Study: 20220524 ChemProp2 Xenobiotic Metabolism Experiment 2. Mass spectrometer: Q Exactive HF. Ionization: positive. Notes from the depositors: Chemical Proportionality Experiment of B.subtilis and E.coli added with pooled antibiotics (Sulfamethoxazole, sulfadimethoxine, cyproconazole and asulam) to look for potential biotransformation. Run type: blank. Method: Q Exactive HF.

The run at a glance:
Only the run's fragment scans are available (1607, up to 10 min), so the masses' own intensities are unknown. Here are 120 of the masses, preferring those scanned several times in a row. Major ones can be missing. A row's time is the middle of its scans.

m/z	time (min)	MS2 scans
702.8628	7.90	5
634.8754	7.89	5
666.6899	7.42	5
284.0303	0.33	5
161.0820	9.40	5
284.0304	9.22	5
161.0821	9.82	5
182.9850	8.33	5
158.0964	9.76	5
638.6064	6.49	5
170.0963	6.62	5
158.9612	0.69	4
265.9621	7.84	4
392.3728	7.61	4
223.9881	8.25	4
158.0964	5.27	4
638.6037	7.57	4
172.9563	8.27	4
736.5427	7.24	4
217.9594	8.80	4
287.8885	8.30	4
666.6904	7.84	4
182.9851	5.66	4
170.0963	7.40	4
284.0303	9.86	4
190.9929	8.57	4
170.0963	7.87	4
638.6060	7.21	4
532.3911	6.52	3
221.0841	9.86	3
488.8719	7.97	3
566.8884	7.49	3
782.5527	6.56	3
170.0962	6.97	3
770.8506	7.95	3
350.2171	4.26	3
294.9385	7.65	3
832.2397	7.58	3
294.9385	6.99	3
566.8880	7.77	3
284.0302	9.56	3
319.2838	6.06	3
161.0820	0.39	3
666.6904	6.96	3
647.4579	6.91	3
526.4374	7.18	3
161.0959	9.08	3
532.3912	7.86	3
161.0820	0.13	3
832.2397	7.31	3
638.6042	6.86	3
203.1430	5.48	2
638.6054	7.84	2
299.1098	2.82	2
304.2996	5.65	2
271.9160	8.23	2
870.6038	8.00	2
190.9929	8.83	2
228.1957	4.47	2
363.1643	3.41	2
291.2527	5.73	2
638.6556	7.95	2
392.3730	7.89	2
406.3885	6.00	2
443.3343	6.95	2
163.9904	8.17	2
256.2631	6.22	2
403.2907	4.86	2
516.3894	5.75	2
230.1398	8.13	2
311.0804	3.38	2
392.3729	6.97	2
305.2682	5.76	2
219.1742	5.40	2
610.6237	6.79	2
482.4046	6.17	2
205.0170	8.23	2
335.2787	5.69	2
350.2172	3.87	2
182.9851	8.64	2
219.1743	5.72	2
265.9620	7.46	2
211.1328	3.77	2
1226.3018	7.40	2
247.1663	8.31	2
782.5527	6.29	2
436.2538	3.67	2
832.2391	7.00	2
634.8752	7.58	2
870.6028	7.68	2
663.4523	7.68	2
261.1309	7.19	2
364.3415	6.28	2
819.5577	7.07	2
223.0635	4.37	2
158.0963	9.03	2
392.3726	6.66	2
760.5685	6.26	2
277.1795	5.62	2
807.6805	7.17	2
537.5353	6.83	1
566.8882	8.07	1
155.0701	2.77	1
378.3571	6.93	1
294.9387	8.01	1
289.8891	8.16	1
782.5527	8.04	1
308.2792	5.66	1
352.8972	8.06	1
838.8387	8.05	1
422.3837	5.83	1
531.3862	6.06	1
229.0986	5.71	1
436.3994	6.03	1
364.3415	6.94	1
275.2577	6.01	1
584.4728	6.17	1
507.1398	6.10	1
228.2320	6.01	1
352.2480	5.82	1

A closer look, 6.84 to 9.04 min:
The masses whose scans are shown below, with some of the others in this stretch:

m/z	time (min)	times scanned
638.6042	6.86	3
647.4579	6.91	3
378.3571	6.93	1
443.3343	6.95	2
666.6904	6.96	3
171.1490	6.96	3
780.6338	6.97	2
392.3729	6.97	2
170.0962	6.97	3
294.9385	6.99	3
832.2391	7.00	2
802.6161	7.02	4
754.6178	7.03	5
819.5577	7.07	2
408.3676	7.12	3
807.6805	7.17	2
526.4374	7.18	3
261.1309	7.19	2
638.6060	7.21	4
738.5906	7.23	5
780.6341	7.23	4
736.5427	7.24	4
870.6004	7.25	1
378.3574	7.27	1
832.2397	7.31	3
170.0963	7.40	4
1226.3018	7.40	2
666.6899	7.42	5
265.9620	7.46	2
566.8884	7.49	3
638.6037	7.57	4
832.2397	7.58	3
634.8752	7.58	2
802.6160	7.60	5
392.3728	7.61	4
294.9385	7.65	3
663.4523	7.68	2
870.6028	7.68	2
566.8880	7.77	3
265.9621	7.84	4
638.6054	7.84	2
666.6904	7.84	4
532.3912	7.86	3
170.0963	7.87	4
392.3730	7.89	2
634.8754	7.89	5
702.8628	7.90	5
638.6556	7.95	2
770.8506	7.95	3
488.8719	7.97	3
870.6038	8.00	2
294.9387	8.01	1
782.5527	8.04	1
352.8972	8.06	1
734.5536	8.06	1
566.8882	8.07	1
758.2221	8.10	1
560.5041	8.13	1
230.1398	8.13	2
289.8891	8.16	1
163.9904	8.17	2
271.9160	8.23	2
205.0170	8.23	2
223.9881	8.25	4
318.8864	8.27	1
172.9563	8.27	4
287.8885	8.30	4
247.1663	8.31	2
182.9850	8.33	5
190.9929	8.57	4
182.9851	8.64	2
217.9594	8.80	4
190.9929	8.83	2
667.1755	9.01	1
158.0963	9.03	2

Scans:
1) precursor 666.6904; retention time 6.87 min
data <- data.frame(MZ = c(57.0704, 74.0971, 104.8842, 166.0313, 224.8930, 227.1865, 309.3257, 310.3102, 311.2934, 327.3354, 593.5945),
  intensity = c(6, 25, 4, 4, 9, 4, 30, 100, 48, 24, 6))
Low-mass fragments fit 74.0971 C4H12N+, 57.0704 C4H9+.

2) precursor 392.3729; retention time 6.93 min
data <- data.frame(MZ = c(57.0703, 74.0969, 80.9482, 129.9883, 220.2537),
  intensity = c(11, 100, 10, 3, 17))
Low-mass fragments fit 74.0969 C4H12N+, 57.0703 C4H9+.

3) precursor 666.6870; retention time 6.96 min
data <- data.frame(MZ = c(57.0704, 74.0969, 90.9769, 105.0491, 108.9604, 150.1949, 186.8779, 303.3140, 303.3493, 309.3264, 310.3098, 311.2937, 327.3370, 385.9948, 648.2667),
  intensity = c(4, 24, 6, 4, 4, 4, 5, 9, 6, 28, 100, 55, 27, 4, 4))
Candidate ion formulas, none certain: C42H88N3O2+ 0.39. Low-mass fragments fit 74.0969 C4H12N+.

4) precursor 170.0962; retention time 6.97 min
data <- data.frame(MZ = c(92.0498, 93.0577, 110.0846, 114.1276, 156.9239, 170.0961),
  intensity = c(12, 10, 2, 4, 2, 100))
Ion formula C12H12N+; adduct and structure open. Estimated probability 1.00. Likely class: Benzene and substituted derivatives.
Peak assignments:
- 92.0498 C6H6N+
- 93.0577 C6H7N+•
- 170.0961 precursor

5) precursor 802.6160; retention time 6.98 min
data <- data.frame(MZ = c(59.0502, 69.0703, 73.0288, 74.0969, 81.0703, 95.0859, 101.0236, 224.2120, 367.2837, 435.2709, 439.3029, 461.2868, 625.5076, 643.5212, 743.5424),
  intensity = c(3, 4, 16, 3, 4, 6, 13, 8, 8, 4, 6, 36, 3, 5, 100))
Ion formula C46H85NNaO8+; adduct and structure open. Another ion of the same compound would help confirm this. Estimated probability 0.93.
Peak assignments:
- 69.0703 C5H9+
- 73.0288 C3H5O2+
- 81.0703 C6H9+
- 95.0859 C7H11+
- 101.0236 C4H5O3+
- 367.2837 C22H39O4+
- 435.2709 C23H40NaO6+
- 439.3029 C23H44NaO6+
- 461.2868 C25H42NaO6+
- 743.5424 C43H76NaO8+

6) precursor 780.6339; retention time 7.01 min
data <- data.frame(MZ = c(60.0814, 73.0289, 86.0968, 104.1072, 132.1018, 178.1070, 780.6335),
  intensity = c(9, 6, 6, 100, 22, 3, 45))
C46H86NO8+; most likely C46H86NO8 as [M]+. No structure assigned. Estimated probability 0.90. Likely class: Glycerolipids.
Peak assignments:
- 60.0814 C3H10N+
- 73.0289 C3H5O2+
- 86.0968 C5H12N+
- 104.1072 C5H14NO+
- 132.1018 C6H14NO2+
- 780.6335 precursor

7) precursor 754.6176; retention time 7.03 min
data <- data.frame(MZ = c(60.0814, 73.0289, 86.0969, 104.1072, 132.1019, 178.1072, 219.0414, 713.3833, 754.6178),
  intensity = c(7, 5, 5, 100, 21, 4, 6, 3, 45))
Tentative composition C44H84NO8+.
Peak assignments:
- 60.0814 C3H10N+
- 73.0289 C3H5O2+
- 86.0969 C5H12N+
- 104.1072 C5H14NO+
- 132.1019 C6H14NO2+
- 754.6178 precursor

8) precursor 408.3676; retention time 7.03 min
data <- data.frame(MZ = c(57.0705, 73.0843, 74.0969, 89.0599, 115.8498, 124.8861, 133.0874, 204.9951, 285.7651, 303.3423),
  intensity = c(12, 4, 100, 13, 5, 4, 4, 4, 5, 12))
Tentative composition C22H50NO5+. This spectrum alone may not be enough to confirm it. Estimated probability 0.57.
Peak assignments:
- 57.0705 C4H9+

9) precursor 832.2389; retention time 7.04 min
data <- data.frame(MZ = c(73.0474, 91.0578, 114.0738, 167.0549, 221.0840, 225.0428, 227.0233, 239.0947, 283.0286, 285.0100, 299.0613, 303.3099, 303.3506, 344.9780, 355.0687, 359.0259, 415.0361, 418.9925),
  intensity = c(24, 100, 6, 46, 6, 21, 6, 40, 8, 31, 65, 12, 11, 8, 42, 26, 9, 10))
Reads as siloxane background ion. Estimated probability 0.95.

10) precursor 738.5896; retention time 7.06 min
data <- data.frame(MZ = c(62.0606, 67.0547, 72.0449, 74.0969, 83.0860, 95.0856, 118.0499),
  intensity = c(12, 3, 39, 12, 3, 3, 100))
Candidate ion formulas, none certain: C43H80NO8+ 0.14. Low-mass fragments fit 118.0499 C4H8NO3+, 74.0969 C4H12N+, 72.0449 C3H6NO+, 62.0606 C2H8NO+.

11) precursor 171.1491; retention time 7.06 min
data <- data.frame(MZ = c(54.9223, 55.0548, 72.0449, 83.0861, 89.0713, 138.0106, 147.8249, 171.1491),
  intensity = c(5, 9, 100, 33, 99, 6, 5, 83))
C9H19N2O+; most likely C9H18N2O as [M+H]+. No structure assigned. Estimated probability 0.90.
Chance of each structure for C9H18N2O [M+H]+:
- 0.28 3-Cyclohexyl-1,1-dimethylurea, CN(C)C(=O)NC1CCCCC1
- 0.72 not listed
Peak assignments:
- 55.0548 C4H7+
- 72.0449 C3H6NO+
- 83.0861 C6H11+
- 89.0713 C3H9N2O+
- 171.1491 precursor

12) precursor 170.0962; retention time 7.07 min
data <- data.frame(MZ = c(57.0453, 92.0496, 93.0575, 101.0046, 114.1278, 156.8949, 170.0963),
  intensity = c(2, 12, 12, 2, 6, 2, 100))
Ion formula C12H12N+; adduct and structure open. Estimated probability 1.00. Likely class: Benzene and substituted derivatives.
Peak assignments:
- 92.0496 C6H6N+
- 93.0575 C6H7N+•
- 170.0963 precursor

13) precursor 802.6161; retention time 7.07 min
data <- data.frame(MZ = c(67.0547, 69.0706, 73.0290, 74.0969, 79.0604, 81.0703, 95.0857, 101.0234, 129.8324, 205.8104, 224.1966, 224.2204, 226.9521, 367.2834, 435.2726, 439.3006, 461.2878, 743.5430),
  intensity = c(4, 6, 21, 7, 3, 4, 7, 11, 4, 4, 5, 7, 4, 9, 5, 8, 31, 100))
Ion formula C46H85NNaO8+; adduct and structure open. Another ion of the same compound would help confirm this. Estimated probability 0.94.
Peak assignments:
- 69.0706 C5H9+
- 73.0290 C3H5O2+
- 74.0969 C4H12N+
- 81.0703 C6H9+
- 95.0857 C7H11+
- 101.0234 C4H5O3+
- 435.2726 C23H40NaO6+
- 439.3006 C32H39O+
- 461.2878 C25H42NaO6+
- 743.5430 C43H76NaO8+

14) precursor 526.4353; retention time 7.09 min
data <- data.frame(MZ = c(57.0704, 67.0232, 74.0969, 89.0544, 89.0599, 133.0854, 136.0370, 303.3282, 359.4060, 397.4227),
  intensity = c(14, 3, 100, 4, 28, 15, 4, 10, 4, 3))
Low-mass fragments fit 89.0599 C4H9O2+, 74.0969 C4H12N+, 57.0704 C4H9+. Often a marker: 89.0599 (polyethylene glycol unit); isomers are possible.

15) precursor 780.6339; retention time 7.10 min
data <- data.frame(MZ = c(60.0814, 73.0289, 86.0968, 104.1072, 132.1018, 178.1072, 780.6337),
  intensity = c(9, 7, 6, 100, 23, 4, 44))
C46H86NO8+; most likely C46H86NO8 as [M]+. No structure assigned. Estimated probability 0.90. Likely class: Glycerolipids.
Peak assignments:
- 60.0814 C3H10N+
- 73.0289 C3H5O2+
- 86.0968 C5H12N+
- 104.1072 C5H14NO+
- 132.1018 C6H14NO2+
- 780.6337 precursor

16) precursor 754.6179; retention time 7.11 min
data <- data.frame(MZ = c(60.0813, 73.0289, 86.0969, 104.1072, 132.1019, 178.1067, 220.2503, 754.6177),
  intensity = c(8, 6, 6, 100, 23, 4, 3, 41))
Tentative composition C44H84NO8+.
Peak assignments:
- 60.0813 C3H10N+
- 73.0289 C3H5O2+
- 86.0969 C5H12N+
- 104.1072 C5H14NO+
- 132.1019 C6H14NO2+
- 178.1067 C7H16NO4+
- 754.6177 precursor

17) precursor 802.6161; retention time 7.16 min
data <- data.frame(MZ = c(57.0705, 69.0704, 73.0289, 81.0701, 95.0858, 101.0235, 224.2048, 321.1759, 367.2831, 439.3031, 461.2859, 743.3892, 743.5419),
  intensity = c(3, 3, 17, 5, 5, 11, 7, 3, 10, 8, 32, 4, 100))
Ion formula C46H85NNaO8+; adduct and structure open. Another ion of the same compound would help confirm this. Estimated probability 0.92.
Peak assignments:
- 73.0289 C3H5O2+
- 81.0701 C6H9+
- 95.0858 C7H11+
- 101.0235 C4H5O3+
- 367.2831 C20H40NaO4+
- 439.3031 C23H44NaO6+
- 743.5419 C43H76NaO8+

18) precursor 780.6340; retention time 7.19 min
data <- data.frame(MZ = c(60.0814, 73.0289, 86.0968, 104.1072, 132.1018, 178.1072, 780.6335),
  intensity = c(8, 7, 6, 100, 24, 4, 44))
C46H86NO8+; most likely C46H86NO8 as [M]+. No structure assigned. Estimated probability 0.90. Likely class: Glycerolipids.
Peak assignments:
- 60.0814 C3H10N+
- 73.0289 C3H5O2+
- 86.0968 C5H12N+
- 104.1072 C5H14NO+
- 132.1018 C6H14NO2+
- 780.6335 precursor

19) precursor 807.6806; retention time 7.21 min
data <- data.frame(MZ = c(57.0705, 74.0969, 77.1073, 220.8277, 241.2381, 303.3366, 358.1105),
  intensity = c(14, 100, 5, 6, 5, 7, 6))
Low-mass fragments fit 74.0969 C4H12N+, 57.0705 C4H9+.

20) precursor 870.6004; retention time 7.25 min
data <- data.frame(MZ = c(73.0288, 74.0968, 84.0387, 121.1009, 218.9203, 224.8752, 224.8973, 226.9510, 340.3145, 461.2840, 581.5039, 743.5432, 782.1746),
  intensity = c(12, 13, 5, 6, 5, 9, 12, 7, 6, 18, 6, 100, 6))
Low-mass fragments fit 121.1009 C9H13+, 74.0968 C4H12N+, 73.0288 C3H5O2+.

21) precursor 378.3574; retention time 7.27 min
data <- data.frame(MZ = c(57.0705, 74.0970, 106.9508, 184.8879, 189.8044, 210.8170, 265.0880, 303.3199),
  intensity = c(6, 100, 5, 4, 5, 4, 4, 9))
Low-mass fragments fit 74.0970 C4H12N+, 57.0705 C4H9+.

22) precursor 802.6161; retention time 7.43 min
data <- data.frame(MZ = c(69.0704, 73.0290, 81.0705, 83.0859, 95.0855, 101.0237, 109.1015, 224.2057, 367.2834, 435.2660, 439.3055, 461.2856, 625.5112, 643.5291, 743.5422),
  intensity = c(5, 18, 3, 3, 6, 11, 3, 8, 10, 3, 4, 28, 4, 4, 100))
Ion formula C46H85NNaO8+; adduct and structure open. Another ion of the same compound would help confirm this. Estimated probability 0.93.
Peak assignments:
- 69.0704 C5H9+
- 73.0290 C3H5O2+
- 95.0855 C7H11+
- 101.0237 C4H5O3+
- 743.5422 C43H76NaO8+

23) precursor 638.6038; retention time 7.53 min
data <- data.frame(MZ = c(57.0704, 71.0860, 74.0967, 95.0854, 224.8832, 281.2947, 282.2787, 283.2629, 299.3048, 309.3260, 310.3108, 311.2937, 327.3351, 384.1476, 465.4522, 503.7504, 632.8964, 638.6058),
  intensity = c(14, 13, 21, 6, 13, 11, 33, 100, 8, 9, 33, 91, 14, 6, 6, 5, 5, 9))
Low-mass fragments fit 95.0854 C7H11+, 74.0967 C4H12N+, 71.0860 C5H11+, 57.0704 C4H9+.

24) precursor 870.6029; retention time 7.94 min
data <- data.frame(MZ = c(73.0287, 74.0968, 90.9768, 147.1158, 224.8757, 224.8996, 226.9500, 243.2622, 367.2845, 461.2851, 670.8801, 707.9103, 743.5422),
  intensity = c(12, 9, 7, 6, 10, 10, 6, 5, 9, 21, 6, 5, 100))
Low-mass fragments fit 74.0968 C4H12N+, 73.0287 C3H5O2+.

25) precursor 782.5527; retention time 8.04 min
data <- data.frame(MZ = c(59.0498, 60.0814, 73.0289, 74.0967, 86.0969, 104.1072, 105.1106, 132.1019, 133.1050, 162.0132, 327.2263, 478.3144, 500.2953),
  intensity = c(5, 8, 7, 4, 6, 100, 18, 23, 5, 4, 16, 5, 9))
Low-mass fragments fit 132.1019 C6H14NO2+, 104.1072 C5H14NO+, 86.0969 C5H12N+, 73.0289 C3H5O2+. Often a marker: 104.1072 (choline); isomers are possible.

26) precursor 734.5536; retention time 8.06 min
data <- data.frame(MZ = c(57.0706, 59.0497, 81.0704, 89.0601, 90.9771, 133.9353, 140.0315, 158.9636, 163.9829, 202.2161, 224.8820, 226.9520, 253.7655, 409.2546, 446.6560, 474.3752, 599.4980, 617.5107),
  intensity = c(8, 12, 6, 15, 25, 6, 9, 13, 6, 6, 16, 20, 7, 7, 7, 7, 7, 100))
Low-mass fragments fit 89.0601 C4H9O2+, 81.0704 C6H9+, 59.0497 C3H7O+. Often a marker: 89.0601 (polyethylene glycol unit); isomers are possible.

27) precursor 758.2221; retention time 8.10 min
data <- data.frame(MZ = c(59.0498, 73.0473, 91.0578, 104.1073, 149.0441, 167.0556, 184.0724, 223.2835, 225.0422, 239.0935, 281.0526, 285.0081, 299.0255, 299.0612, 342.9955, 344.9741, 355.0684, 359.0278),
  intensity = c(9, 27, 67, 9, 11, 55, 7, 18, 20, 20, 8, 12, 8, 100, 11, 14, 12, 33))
Reads as siloxane background ion. Estimated probability 0.95.

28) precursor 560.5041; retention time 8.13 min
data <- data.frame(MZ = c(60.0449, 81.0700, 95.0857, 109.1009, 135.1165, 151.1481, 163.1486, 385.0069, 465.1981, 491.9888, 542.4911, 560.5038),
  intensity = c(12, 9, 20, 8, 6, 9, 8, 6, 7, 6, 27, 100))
Tentative composition C36H66NO3+. Estimated probability 0.74.
Chance of each structure for C36H62O3 [M+NH4]+:
- 0.11 CCCCCCCCOC(=O)OC1CCC2(C)C(=CCC3C2CCC2(C)C(C(C)CCCC(C)C)CCC32)C1
- 0.89 not listed
Peak assignments:
- 60.0449 C2H6NO+
- 81.0700 C6H9+
- 95.0857 C7H11+
- 109.1009 C8H13+
- 135.1165 C10H15+
- 151.1481 C11H19+
- 163.1486 C12H19+
- 560.5038 precursor

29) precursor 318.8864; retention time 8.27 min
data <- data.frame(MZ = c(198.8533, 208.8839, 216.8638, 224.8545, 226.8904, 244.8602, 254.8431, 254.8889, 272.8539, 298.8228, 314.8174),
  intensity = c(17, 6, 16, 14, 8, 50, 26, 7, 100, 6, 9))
Reads as inorganic or metal-containing ion. Estimated probability 0.80.

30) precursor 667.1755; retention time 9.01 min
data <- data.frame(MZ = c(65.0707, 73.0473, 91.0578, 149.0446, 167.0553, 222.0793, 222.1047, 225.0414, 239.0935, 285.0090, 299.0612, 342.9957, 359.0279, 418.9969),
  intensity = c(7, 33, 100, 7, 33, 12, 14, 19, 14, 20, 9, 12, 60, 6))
Reads as siloxane background ion. Estimated probability 0.95.

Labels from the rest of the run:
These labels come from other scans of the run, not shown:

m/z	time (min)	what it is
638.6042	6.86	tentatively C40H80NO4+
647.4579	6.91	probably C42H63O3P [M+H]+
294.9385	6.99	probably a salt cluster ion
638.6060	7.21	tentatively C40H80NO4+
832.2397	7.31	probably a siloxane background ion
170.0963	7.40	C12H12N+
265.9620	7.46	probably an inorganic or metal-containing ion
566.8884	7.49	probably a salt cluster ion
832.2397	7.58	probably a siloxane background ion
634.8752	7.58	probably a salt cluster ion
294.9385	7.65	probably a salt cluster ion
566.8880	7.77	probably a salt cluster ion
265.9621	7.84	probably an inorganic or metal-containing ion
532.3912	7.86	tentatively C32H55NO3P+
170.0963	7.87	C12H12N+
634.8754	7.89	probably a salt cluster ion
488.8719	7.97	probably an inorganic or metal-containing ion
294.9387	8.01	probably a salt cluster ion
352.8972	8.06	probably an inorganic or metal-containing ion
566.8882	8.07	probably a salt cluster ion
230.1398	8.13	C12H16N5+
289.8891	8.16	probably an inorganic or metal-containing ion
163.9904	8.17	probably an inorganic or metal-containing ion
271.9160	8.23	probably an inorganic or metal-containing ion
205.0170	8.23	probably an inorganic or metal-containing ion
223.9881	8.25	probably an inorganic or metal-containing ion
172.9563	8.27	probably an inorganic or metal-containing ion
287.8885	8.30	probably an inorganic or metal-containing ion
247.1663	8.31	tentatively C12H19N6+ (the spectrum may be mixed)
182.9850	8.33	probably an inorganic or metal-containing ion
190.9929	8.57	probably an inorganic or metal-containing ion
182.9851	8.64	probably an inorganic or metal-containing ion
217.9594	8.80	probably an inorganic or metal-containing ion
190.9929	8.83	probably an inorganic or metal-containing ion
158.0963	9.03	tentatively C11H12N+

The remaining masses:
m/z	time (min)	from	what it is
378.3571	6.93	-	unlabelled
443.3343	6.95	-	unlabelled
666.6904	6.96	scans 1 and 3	unlabelled
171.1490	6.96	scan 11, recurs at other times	probably C9H18N2O [M+H]+ (perhaps background, or a peak's tail)
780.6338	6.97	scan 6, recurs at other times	probably C46H86NO8 [M]+ (perhaps background, or a peak's tail)
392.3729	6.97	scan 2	unlabelled
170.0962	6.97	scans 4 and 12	C12H12N+
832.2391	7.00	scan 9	probably a siloxane background ion
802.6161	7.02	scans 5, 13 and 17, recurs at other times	probably C46H85NNaO8+ (perhaps background, or a peak's tail)
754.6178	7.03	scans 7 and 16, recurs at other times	tentatively C44H84NO8+ (perhaps background, or a peak's tail)
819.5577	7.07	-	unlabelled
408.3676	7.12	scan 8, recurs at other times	tentatively C22H50NO5+ (perhaps background, or a peak's tail)
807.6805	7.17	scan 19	unlabelled
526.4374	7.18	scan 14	unlabelled
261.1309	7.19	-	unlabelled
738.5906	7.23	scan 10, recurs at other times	unlabelled (perhaps background, or a peak's tail)
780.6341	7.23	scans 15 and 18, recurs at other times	probably C46H86NO8 [M]+ (perhaps background, or a peak's tail)
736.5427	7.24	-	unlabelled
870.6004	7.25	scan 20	unlabelled
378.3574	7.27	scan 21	unlabelled
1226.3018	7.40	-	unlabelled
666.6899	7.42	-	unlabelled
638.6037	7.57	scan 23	unlabelled
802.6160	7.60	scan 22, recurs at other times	probably C46H85NNaO8+ (perhaps background, or a peak's tail)
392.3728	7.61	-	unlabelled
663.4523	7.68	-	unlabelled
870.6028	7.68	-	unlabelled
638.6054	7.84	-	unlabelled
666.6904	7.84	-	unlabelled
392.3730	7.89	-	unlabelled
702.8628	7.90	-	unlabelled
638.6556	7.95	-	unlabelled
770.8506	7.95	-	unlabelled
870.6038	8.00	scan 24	unlabelled
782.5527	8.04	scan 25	unlabelled
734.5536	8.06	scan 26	unlabelled
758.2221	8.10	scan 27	probably a siloxane background ion
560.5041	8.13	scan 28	tentatively C36H66NO3+
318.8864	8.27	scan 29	probably an inorganic or metal-containing ion
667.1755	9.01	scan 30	probably a siloxane background ion